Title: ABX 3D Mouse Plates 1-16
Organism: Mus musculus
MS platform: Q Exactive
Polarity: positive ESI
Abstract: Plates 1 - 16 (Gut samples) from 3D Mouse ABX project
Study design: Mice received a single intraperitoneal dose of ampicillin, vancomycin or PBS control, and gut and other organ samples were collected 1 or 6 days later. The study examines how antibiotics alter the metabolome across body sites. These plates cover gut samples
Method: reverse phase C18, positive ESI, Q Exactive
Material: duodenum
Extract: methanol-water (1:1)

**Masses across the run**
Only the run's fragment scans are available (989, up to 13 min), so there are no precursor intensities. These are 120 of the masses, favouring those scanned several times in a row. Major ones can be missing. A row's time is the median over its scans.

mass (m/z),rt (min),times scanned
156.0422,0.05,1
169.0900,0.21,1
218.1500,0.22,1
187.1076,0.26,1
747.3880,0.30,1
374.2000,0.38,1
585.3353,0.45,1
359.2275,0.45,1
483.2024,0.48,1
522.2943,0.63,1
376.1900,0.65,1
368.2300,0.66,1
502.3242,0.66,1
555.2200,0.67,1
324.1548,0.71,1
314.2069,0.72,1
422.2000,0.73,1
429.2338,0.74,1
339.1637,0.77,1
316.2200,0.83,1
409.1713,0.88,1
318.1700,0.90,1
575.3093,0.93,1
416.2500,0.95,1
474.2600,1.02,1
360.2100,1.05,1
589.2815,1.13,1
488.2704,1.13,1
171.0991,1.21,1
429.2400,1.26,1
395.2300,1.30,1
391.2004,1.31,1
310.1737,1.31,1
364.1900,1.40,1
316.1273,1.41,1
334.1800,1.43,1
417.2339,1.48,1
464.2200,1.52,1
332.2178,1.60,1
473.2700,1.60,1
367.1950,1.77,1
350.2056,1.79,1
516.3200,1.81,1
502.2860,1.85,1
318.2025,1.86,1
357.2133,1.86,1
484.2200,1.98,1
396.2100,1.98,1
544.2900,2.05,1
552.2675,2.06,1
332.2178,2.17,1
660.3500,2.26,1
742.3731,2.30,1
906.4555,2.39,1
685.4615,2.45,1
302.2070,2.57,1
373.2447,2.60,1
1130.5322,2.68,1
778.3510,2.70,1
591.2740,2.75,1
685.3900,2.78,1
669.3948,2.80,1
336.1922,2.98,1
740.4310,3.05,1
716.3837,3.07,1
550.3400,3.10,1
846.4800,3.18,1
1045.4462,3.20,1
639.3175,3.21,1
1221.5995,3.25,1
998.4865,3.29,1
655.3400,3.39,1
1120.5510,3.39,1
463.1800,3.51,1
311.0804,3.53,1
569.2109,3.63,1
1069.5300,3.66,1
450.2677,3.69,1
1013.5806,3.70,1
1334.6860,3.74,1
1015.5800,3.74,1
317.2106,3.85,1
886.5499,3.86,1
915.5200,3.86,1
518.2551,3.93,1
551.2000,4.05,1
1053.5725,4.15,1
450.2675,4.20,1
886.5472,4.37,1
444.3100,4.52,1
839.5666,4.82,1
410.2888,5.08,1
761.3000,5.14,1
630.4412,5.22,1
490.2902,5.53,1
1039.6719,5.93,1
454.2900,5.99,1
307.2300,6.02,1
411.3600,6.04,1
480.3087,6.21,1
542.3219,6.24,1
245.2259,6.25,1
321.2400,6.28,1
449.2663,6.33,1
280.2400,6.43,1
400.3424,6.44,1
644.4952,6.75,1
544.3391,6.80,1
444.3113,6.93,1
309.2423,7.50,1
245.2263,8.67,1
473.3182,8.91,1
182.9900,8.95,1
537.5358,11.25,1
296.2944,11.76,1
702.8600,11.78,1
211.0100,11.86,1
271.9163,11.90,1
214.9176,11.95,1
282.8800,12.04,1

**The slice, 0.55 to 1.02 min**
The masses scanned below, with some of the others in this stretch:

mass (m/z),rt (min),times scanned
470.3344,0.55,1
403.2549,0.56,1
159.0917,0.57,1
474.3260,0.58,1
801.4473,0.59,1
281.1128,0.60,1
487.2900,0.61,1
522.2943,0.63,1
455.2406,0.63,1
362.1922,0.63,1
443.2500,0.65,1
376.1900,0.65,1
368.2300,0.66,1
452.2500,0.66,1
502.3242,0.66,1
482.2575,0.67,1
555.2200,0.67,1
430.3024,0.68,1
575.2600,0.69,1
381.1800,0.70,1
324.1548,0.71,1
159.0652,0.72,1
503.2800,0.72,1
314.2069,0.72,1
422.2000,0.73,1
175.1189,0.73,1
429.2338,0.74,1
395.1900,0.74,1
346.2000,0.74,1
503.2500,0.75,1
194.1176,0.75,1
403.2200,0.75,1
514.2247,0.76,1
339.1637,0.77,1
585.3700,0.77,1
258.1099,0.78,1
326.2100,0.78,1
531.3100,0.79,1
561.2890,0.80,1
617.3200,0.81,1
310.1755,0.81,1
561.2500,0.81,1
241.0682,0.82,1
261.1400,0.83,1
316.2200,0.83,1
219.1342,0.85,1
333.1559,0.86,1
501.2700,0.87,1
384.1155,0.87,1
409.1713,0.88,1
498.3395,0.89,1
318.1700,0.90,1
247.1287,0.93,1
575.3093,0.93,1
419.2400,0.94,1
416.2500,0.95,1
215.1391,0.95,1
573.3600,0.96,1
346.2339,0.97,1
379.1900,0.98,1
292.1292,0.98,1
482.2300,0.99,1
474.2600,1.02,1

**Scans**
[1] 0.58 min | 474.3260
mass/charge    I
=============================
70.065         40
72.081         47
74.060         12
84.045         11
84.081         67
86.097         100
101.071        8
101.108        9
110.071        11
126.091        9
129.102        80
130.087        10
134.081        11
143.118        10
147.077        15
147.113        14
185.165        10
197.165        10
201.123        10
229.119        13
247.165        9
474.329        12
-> Best ion formula, uncertain: C22H44N5O6+. Estimated probability 0.58.
Peak assignments: m/z 474.329 precursor; m/z 247.165 C11H23N2O4+; m/z 229.119 C10H17N2O4+; m/z 197.165 C11H21N2O+; m/z 185.165 C10H21N2O+; m/z 147.113 C6H15N2O2+; m/z 147.077 C5H11N2O3+; m/z 143.118 C7H15N2O+; m/z 134.081 C5H12NO3+; m/z 130.087 C6H12NO2+; m/z 126.091 C7H12NO+; m/z 110.071 C5H8N3+; m/z 101.108 C5H13N2+; m/z 101.071 C4H9N2O+; m/z 86.097 C5H12N+; m/z 84.081 C5H10N+; m/z 84.045 C4H6NO+; m/z 74.060 C3H8NO+; m/z 72.081 C4H10N+; m/z 70.065 C4H8N+

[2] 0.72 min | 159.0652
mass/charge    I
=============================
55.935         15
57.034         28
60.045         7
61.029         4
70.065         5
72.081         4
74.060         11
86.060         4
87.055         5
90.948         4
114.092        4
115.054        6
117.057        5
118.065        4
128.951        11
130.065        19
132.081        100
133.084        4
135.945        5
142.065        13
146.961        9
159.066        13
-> Best ion formula, uncertain: C7H11O4+. This scan alone may not settle the call.

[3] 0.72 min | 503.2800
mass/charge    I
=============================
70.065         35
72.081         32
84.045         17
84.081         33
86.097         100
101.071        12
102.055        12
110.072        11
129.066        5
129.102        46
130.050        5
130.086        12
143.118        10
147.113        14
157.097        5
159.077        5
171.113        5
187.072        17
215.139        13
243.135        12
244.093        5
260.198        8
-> Best ion formula, uncertain: C21H39N6O8+. Another ion of the same compound would help confirm this. Estimated probability 0.67.
Peak assignments: m/z 260.198 C12H26N3O3+; m/z 244.093 C9H14N3O5+; m/z 215.139 C10H19N2O3+; m/z 187.072 C7H11N2O4+; m/z 171.113 C8H15N2O2+; m/z 159.077 C6H11N2O3+; m/z 157.097 C7H13N2O2+; m/z 147.113 C6H15N2O2+; m/z 143.118 C7H15N2O+; m/z 130.086 C6H12NO2+; m/z 130.050 C5H8NO3+; m/z 129.066 C5H9N2O2+; m/z 110.072 C5H8N3+; m/z 102.055 C4H8NO2+; m/z 101.071 C4H9N2O+; m/z 86.097 C5H12N+; m/z 84.081 C5H10N+; m/z 84.045 C4H6NO+; m/z 72.081 C4H10N+; m/z 70.065 C4H8N+

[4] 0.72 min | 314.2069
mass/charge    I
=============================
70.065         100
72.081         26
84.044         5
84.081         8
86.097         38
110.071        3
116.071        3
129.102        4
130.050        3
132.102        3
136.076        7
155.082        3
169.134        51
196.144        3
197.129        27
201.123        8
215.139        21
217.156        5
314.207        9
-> Tentatively Pro-Val-Val, CC(C)C(NC(=O)C(NC(=O)C1CCCN1)C(C)C)C(=O)O or a related isomer (C15H27N3O4, [M+H]+). Estimated probability 0.61.
Peak assignments: m/z 314.207 precursor; m/z 217.156 C10H21N2O3+ (C5H7NO lost); m/z 215.139 C10H19N2O3+ (C5H9NO lost); m/z 201.123 C9H17N2O3+ (C6H11NO lost); m/z 197.129 C10H17N2O2+ (C5H11NO2 lost); m/z 169.134 C9H17N2O+ (C6H11NO3 lost); m/z 136.076 C8H10NO+ (C7H18N2O3 lost); m/z 86.097 C5H12N+; m/z 84.081 C5H10N+; m/z 84.044 C4H6NO+; m/z 72.081 C4H10N+; m/z 70.065 C4H8N+

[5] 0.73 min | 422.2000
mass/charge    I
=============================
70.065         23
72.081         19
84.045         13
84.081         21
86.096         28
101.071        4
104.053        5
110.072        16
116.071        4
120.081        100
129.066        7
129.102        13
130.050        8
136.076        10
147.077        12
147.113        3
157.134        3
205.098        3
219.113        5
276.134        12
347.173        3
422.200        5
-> By mass alone: 147.077 C5H11N2O3+, 136.076 C8H10NO+, 130.050 C5H8NO3+, 129.066 C5H9N2O2+, 120.081 C8H10N+, 110.072 C5H8N3+, 86.096 C5H12N+, 84.081 C5H10N+, 84.045 C4H6NO+, 72.081 C4H10N+, 70.065 C4H8N+. No confident formula. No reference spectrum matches.

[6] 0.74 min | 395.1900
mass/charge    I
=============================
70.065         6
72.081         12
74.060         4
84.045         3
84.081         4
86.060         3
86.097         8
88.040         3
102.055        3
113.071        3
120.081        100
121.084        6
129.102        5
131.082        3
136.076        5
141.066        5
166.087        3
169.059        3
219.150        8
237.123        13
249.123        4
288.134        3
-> By mass alone: 141.066 C6H9N2O2+, 120.081 C8H10N+, 86.097 C5H12N+, 72.081 C4H10N+, 70.065 C4H8N+. No confident formula. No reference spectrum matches.

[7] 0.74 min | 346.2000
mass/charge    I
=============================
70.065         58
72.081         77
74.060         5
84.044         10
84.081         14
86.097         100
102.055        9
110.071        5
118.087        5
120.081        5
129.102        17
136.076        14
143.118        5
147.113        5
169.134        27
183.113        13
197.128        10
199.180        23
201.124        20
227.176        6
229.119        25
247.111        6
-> By mass alone: 169.134 C9H17N2O+, 147.113 C6H15N2O2+, 143.118 C7H15N2O+, 136.076 C8H10NO+, 120.081 C8H10N+, 118.087 C5H12NO2+, 110.071 C5H8N3+, 102.055 C4H8NO2+, 86.097 C5H12N+, 84.081 C5H10N+, 84.044 C4H6NO+, 74.060 C3H8NO+, 72.081 C4H10N+, 70.065 C4H8N+. No confident formula. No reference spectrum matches.

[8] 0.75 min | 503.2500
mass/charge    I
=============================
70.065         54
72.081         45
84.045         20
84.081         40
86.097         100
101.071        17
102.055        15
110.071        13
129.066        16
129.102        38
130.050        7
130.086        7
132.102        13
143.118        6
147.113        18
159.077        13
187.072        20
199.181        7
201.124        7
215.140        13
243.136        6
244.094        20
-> By mass alone: 159.077 C6H11N2O3+, 147.113 C6H15N2O2+, 143.118 C7H15N2O+, 132.102 C6H14NO2+, 130.086 C6H12NO2+, 130.050 C5H8NO3+, 129.066 C5H9N2O2+, 110.071 C5H8N3+, 102.055 C4H8NO2+, 101.071 C4H9N2O+, 86.097 C5H12N+, 84.081 C5H10N+, 84.045 C4H6NO+, 72.081 C4H10N+, 70.065 C4H8N+. Ranked ion formulas (unconfirmed): C25H35N4O7+, score 0.17. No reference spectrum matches.

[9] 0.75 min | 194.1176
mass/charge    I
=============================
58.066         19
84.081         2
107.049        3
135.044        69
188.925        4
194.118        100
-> Tentatively (4-carboxyphenyl)methyl-trimethylazanium, C[N+](C)(C)Cc1ccc(C(=O)O)cc1 (C11H16NO2, [M]+). Estimated probability 0.58.
Peak assignments: m/z 194.118 precursor; m/z 135.044 C8H7O2+ (C3H9N lost); m/z 107.049 C7H7O+ (C4H9NO lost); m/z 58.066 C3H8N+ (C8H8O2 lost)
Chance of each structure for C11H16NO2 [M]+: (4-carboxyphenyl)methyl-trimethylazanium, C[N+](C)(C)Cc1ccc(C(=O)O)cc1: 58%; (3-carboxyphenyl)methyl-trimethylazanium, C[N+](C)(C)Cc1cccc(C(=O)O)c1: 6%; not listed: 36%

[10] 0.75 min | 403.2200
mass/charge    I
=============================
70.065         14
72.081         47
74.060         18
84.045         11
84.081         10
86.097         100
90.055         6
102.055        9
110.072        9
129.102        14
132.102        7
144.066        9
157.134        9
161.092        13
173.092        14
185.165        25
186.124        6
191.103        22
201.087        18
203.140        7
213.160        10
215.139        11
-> Tentatively CC(C)CC(NC(=O)C(C)N)C(=O)NC(C)C(=O)NC(CCC(=O)O)C(=O)O or a related isomer (C17H30N4O7, [M+H]+). Estimated probability 0.51.
Peak assignments: m/z 215.139 C10H19N2O3+ (C7H12N2O4 lost); m/z 213.160 C11H21N2O2+ (C6H10N2O5 lost); m/z 203.140 C9H19N2O3+; m/z 201.087 C8H13N2O4+; m/z 191.103 C7H15N2O4+; m/z 186.124 C8H16N3O2+; m/z 185.165 C10H21N2O+; m/z 173.092 C7H13N2O3+; m/z 161.092 C6H13N2O3+; m/z 157.134 C8H17N2O+; m/z 144.066 C6H10NO3+; m/z 132.102 C6H14NO2+; m/z 110.072 C5H8N3+; m/z 102.055 C4H8NO2+; m/z 90.055 C3H8NO2+; m/z 86.097 C5H12N+; m/z 84.081 C5H10N+; m/z 84.045 C4H6NO+; m/z 74.060 C3H8NO+; m/z 72.081 C4H10N+; m/z 70.065 C4H8N+

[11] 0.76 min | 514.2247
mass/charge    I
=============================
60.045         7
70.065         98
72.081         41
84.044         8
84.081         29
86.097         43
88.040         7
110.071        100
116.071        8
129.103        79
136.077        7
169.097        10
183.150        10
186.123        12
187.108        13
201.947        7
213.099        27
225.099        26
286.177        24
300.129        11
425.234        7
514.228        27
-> Ion C20H32N7O9+, likely [M+H]+ of C20H31N7O9; structure open. This scan alone may not settle the call. Estimated probability 0.76.
Peak assignments: m/z 514.228 precursor; m/z 225.099 C9H13N4O3+; m/z 213.099 C8H13N4O3+; m/z 187.108 C8H15N2O3+; m/z 183.150 C10H19N2O+; m/z 169.097 C8H13N2O2+; m/z 136.077 C8H10NO+; m/z 116.071 C5H10NO2+; m/z 110.071 C5H8N3+; m/z 88.040 C3H6NO2+; m/z 86.097 C5H12N+; m/z 84.081 C5H10N+; m/z 84.044 C4H6NO+; m/z 72.081 C4H10N+; m/z 70.065 C4H8N+; m/z 60.045 C2H6NO+
Chance of each structure for C20H31N7O9 [M+H]+: CC(C)C(NC(=O)C(N)CC(=O)O)C(=O)NC(CO)C(=O)NC(Cc1cnc[nH]1)C(=O)NCC(=O)O (in silico): 15%; not listed: 85%

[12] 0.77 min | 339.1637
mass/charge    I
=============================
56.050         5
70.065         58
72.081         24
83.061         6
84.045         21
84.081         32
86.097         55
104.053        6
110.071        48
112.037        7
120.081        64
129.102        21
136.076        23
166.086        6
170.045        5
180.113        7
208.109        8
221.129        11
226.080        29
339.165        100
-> Best ion formula, uncertain: C13H24N4NaO5+. Estimated probability 0.53.
Peak assignments: m/z 339.165 precursor; m/z 226.080 C7H13N3NaO4+ (C6H11NO lost); m/z 221.129 C12H17N2O2+; m/z 208.109 C10H14N3O2+; m/z 180.113 C9H14N3O+ (C4H10NNaO4 lost); m/z 170.045 C7H8NO4+ (C6H16N3NaO lost); m/z 166.086 C9H12NO2+ (C4H12N3NaO3 lost); m/z 136.076 C8H10NO+; m/z 120.081 C8H10N+; m/z 112.037 C3H7NNaO2+; m/z 110.071 C5H8N3+; m/z 86.097 C5H12N+; m/z 84.081 C5H10N+; m/z 84.045 C4H6NO+; m/z 83.061 C4H7N2+; m/z 72.081 C4H10N+; m/z 70.065 C4H8N+; m/z 56.050 C3H6N+

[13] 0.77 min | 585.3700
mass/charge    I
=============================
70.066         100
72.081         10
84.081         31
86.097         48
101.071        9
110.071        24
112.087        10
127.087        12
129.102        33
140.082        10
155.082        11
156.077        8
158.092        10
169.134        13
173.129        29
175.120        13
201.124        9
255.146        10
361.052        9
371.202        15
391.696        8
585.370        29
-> Ion C26H49N8O7+, likely [M+H]+ of C26H48N8O7; structure open. This scan alone may not settle the call. Estimated probability 0.87.
Peak assignments: m/z 585.370 precursor; m/z 371.202 C10H27N8O7+; m/z 255.146 C11H19N4O3+; m/z 201.124 C9H17N2O3+; m/z 175.120 C6H15N4O2+; m/z 173.129 C8H17N2O2+; m/z 169.134 C9H17N2O+; m/z 158.092 C6H12N3O2+; m/z 156.077 C6H10N3O2+; m/z 155.082 C7H11N2O2+; m/z 140.082 C6H10N3O+; m/z 127.087 C6H11N2O+; m/z 112.087 C5H10N3+; m/z 110.071 C5H8N3+; m/z 101.071 C4H9N2O+; m/z 86.097 C5H12N+; m/z 84.081 C5H10N+; m/z 72.081 C4H10N+; m/z 70.066 C4H8N+

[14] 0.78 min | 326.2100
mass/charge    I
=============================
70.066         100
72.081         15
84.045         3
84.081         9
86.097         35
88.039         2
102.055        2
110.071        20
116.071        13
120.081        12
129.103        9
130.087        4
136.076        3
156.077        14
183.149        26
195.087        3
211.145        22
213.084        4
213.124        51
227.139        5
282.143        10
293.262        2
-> Ion C16H28N3O4+, likely [M+H]+ of C16H27N3O4; structure open. Estimated probability 0.76.
Peak assignments: m/z 227.139 C11H19N2O3+ (C5H9NO lost); m/z 213.124 C10H17N2O3+ (C6H11NO lost); m/z 211.145 C11H19N2O2+ (C5H9NO2 lost); m/z 183.149 C10H19N2O+ (C6H9NO3 lost); m/z 156.077 C6H10N3O2+ (C10H18O2 lost); m/z 130.087 C6H12NO2+ (C10H16N2O2 lost); m/z 120.081 C8H10N+; m/z 116.071 C5H10NO2+; m/z 110.071 C5H8N3+; m/z 86.097 C5H12N+; m/z 84.081 C5H10N+; m/z 72.081 C4H10N+; m/z 70.066 C4H8N+
Chance of each structure for C16H27N3O4 [M+H]+: Ile-Pro-Pro, CCC(C)C(N)C(=O)N1CCCC1C(=O)N1CCCC1C(=O)O: 11%; Leu-Pro-Pro, CC(C)CC(N)C(=O)N1CCCC1C(=O)N1CCCC1C(=O)O: 9%; not listed: 80%

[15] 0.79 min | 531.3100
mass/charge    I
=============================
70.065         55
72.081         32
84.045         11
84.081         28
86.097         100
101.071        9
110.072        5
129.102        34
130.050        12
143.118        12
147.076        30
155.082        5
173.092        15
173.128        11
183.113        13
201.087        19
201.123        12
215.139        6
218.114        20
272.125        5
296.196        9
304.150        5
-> Best ion formula, uncertain: C26H47N2O7S+. The call may need more than this one scan. Estimated probability 0.57.
Peak assignments: m/z 215.139 C10H19N2O3+; m/z 201.123 C9H17N2O3+; m/z 201.087 C8H13N2O4+; m/z 183.113 C9H15N2O2+; m/z 173.128 C8H17N2O2+; m/z 173.092 C7H13N2O3+; m/z 155.082 C7H11N2O2+; m/z 147.076 C5H11N2O3+; m/z 143.118 C7H15N2O+; m/z 130.050 C5H8NO3+; m/z 101.071 C4H9N2O+; m/z 86.097 C5H12N+; m/z 84.081 C5H10N+; m/z 84.045 C4H6NO+; m/z 72.081 C4H10N+; m/z 70.065 C4H8N+
Chance of each structure for C26H43NO7S [M+NH4]+: CC(CCC(=O)NCCS(=O)(=O)O)C1CCC2C3C(=O)C(O)C4CC(O)CCC4(C)C3CCC12C (in silico): 7%; 7-oxo-taurodeoxycholate, CC(CCC(=O)NCCS(=O)(=O)O)C1CCC2C3C(=O)CC4CC(O)CCC4(C)C3CC(O)C12C: 5%; not listed: 88%

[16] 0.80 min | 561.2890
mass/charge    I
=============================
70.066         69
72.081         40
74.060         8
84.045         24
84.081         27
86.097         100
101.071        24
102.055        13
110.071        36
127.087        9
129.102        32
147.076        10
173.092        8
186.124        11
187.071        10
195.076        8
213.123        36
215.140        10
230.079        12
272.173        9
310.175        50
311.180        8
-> By mass alone: 173.092 C7H13N2O3+, 147.076 C5H11N2O3+, 127.087 C6H11N2O+, 110.071 C5H8N3+, 102.055 C4H8NO2+, 101.071 C4H9N2O+, 86.097 C5H12N+, 84.081 C5H10N+, 84.045 C4H6NO+, 74.060 C3H8NO+, 72.081 C4H10N+, 70.066 C4H8N+. No confident formula. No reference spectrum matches.

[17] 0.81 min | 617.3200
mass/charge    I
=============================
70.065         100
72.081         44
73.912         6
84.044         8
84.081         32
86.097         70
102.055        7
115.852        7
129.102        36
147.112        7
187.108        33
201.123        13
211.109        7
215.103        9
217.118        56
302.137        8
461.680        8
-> By mass alone: 102.055 C4H8NO2+, 86.097 C5H12N+, 84.081 C5H10N+, 84.044 C4H6NO+, 72.081 C4H10N+, 70.065 C4H8N+. Ranked ion formulas (unconfirmed): C29H50N2O10P+, score 0.11. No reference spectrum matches.

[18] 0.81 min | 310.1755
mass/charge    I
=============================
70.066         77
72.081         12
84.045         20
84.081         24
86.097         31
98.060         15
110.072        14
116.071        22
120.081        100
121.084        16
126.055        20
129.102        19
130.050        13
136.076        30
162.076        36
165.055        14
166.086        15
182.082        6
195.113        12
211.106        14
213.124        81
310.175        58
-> Tentatively Pro-Pro-Pro, O=C(O)C1CCCN1C(=O)C1CCCN1C(=O)C1CCCN1 or a related isomer (C15H23N3O4, [M+H]+). Estimated probability 0.52. Class: Polypeptides.
Peak assignments: m/z 310.175 precursor; m/z 213.124 C10H17N2O3+ (C5H7NO lost); m/z 195.113 C10H15N2O2+ (C5H9NO2 lost); m/z 182.082 C9H12NO3+ (C6H12N2O lost); m/z 166.086 C9H12NO2+ (C6H12N2O2 lost); m/z 165.055 C9H9O3+ (C6H15N3O lost); m/z 162.076 C6H12NO4+ (C9H12N2 lost); m/z 136.076 C8H10NO+ (C7H14N2O3 lost); m/z 130.050 C5H8NO3+ (C10H16N2O lost); m/z 126.055 C6H8NO2+ (C9H16N2O2 lost); m/z 120.081 C8H10N+ (C7H14N2O4 lost); m/z 116.071 C5H10NO2+ (C10H14N2O2 lost); m/z 110.072 C5H8N3+; m/z 98.060 C5H8NO+; m/z 86.097 C5H12N+; m/z 84.081 C5H10N+; m/z 84.045 C4H6NO+; m/z 72.081 C4H10N+; m/z 70.066 C4H8N+
Chance of each structure for C15H23N3O4 [M+H]+: Pro-Pro-Pro, O=C(O)C1CCCN1C(=O)C1CCCN1C(=O)C1CCCN1: 44%; not listed: 56%

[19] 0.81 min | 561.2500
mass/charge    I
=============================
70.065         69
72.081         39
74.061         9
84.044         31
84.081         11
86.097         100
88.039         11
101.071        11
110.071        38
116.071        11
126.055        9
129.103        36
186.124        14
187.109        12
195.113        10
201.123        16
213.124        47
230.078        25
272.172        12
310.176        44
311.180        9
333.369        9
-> By mass alone: 116.071 C5H10NO2+, 110.071 C5H8N3+, 101.071 C4H9N2O+, 88.039 C3H6NO2+, 86.097 C5H12N+, 84.081 C5H10N+, 84.044 C4H6NO+, 74.061 C3H8NO+, 72.081 C4H10N+, 70.065 C4H8N+. No confident formula. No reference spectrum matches.

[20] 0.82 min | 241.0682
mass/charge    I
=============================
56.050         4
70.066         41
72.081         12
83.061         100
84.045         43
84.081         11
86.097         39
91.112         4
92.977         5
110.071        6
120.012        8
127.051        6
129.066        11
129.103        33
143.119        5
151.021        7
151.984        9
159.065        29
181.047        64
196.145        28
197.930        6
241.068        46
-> Neutral losses: C2H4O2 to 181.047. By mass alone: 129.066 C5H9N2O2+, 110.071 C5H8N3+, 84.045 C4H6NO+, 83.061 C4H7N2+, 70.066 C4H8N+. No confident formula. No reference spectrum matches.

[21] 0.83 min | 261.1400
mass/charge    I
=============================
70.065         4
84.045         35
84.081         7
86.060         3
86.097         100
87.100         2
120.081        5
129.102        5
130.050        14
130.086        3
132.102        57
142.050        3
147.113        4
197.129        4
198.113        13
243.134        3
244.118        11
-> By mass alone: 132.102 C6H14NO2+, 86.097 C5H12N+, 84.081 C5H10N+, 84.045 C4H6NO+. No confident formula. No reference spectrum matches.

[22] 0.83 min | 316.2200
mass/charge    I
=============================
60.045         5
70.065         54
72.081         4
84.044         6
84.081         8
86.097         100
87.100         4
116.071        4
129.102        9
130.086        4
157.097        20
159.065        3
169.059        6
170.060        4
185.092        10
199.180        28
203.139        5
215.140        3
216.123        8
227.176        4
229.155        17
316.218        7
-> By mass alone: 86.097 C5H12N+, 84.081 C5H10N+, 84.044 C4H6NO+, 70.065 C4H8N+. No confident formula. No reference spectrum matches.

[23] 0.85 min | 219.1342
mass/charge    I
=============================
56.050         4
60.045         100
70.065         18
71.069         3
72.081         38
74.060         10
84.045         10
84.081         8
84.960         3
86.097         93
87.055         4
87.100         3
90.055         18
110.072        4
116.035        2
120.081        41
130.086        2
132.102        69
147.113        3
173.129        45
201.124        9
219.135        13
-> Ion C9H19N2O4+, likely [M+H]+ of C9H18N2O4; structure open. Estimated probability 0.99. Class: Carboxylic acids and derivatives.
Peak assignments: m/z 219.135 precursor; m/z 201.124 C9H17N2O3+ (H2O lost); m/z 173.129 C8H17N2O2+ (CH2O2 lost); m/z 132.102 C6H14NO2+ (C3H5NO2 lost); m/z 120.081 C8H10N+; m/z 90.055 C3H8NO2+ (C6H11NO2 lost); m/z 87.055 C3H7N2O+ (C6H12O3 lost); m/z 86.097 C5H12N+ (C4H7NO4 lost); m/z 84.081 C5H10N+ (C4H9NO4 lost); m/z 84.045 C4H6NO+ (C5H13NO3 lost); m/z 74.060 C3H8NO+ (C6H11NO3 lost); m/z 72.081 C4H10N+ (C5H9NO4 lost); m/z 70.065 C4H8N+ (C5H11NO4 lost); m/z 60.045 C2H6NO+ (C7H13NO3 lost)

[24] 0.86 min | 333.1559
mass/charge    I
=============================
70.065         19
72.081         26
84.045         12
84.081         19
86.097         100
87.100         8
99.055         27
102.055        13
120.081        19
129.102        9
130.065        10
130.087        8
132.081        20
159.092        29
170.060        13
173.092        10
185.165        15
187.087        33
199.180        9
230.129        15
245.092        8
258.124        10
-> Likely CC(N)C(=O)NC(Cc1c[nH]c2ccccc12)C(=O)NCC(=O)O or a close isomer (C16H20N4O4, [M+H]+). Estimated probability 0.73.
Peak assignments: m/z 258.124 C14H16N3O2+ (C2H5NO2 lost); m/z 245.092 C13H13N2O3+ (C3H8N2O lost); m/z 230.129 C13H16N3O+ (C3H5NO3 lost); m/z 187.087 C11H11N2O+ (C5H10N2O3 lost); m/z 173.092 C7H13N2O3+ (C9H8N2O lost); m/z 170.060 C11H8NO+ (C5H13N3O3 lost); m/z 159.092 C10H11N2+ (C6H10N2O4 lost); m/z 132.081 C9H10N+; m/z 130.087 C6H12NO2+; m/z 130.065 C9H8N+; m/z 120.081 C8H10N+; m/z 102.055 C4H8NO2+; m/z 99.055 C4H7N2O+; m/z 86.097 C5H12N+; m/z 84.081 C5H10N+; m/z 84.045 C4H6NO+; m/z 72.081 C4H10N+; m/z 70.065 C4H8N+

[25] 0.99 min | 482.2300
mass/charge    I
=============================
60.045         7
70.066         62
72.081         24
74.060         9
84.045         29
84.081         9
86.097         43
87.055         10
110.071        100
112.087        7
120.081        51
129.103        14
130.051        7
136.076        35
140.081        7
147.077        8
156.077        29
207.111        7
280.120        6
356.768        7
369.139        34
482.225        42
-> By mass alone: 156.077 C6H10N3O2+, 147.077 C5H11N2O3+, 136.076 C8H10NO+, 120.081 C8H10N+, 112.087 C5H10N3+, 110.071 C5H8N3+, 87.055 C3H7N2O+, 86.097 C5H12N+, 84.081 C5H10N+, 84.045 C4H6NO+, 74.060 C3H8NO+, 72.081 C4H10N+, 70.066 C4H8N+, 60.045 C2H6NO+. Ranked ion formulas (unconfirmed): C21H37N3NaO6S+, score 0.11. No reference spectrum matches.

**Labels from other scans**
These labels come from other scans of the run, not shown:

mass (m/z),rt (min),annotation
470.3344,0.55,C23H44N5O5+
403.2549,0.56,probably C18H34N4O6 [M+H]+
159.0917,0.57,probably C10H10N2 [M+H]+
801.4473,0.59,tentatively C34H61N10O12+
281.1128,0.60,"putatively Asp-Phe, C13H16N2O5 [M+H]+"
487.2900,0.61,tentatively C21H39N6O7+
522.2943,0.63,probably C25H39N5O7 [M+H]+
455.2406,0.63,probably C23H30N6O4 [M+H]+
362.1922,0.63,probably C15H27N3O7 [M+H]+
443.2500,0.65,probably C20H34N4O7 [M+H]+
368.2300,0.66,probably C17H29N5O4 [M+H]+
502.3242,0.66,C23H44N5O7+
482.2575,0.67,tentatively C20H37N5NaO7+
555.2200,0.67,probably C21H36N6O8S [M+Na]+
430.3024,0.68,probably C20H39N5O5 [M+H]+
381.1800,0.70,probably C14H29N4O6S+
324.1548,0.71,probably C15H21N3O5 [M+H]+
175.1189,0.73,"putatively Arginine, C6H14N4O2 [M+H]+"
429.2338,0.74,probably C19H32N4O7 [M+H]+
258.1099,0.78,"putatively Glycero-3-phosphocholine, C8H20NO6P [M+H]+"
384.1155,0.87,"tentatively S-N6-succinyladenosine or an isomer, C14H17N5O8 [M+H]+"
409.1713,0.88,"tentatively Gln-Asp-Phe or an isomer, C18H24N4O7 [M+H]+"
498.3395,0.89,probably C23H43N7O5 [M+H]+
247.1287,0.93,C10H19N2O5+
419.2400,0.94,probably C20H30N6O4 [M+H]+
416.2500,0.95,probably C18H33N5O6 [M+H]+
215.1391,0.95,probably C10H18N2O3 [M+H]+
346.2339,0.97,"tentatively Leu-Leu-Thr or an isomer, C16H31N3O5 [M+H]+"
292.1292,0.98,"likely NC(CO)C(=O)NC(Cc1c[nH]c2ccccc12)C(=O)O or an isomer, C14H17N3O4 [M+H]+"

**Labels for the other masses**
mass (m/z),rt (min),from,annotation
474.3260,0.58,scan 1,tentatively C22H44N5O6+
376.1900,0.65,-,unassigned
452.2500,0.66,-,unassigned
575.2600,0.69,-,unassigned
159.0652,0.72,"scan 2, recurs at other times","tentatively C7H11O4+ (perhaps background, or a peak's tail)"
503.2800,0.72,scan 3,tentatively C21H39N6O8+
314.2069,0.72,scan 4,"tentatively Pro-Val-Val or an isomer, C15H27N3O4 [M+H]+"
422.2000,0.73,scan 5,unassigned
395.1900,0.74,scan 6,unassigned
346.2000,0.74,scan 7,unassigned
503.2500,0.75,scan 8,unassigned
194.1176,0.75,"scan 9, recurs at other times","tentatively (4-carboxyphenyl)methyl-trimethylazanium, C11H16NO2 [M]+, usually a lab contaminant (perhaps background, or a peak's tail)"
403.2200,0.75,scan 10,"tentatively CC(C)CC(NC(=O)C(C)N)C(=O)NC(C)C(=O)NC(CCC(=O)O)C(=O)O or an isomer, C17H30N4O7 [M+H]+"
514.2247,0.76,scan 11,probably C20H31N7O9 [M+H]+
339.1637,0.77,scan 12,tentatively C13H24N4NaO5+
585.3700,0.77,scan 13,probably C26H48N8O7 [M+H]+
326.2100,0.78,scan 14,probably C16H27N3O4 [M+H]+
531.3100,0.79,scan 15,tentatively C26H47N2O7S+
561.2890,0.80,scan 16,unassigned
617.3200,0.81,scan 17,unassigned
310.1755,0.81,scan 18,"tentatively Pro-Pro-Pro or an isomer, C15H23N3O4 [M+H]+"
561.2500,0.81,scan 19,unassigned
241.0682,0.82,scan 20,unassigned
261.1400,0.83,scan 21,unassigned
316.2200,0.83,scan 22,unassigned
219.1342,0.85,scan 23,probably C9H18N2O4 [M+H]+
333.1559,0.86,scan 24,"likely CC(N)C(=O)NC(Cc1c[nH]c2ccccc12)C(=O)NCC(=O)O or an isomer, C16H20N4O4 [M+H]+"
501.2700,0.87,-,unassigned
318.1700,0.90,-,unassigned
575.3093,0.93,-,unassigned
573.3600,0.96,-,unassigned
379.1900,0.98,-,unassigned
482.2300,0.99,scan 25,unassigned
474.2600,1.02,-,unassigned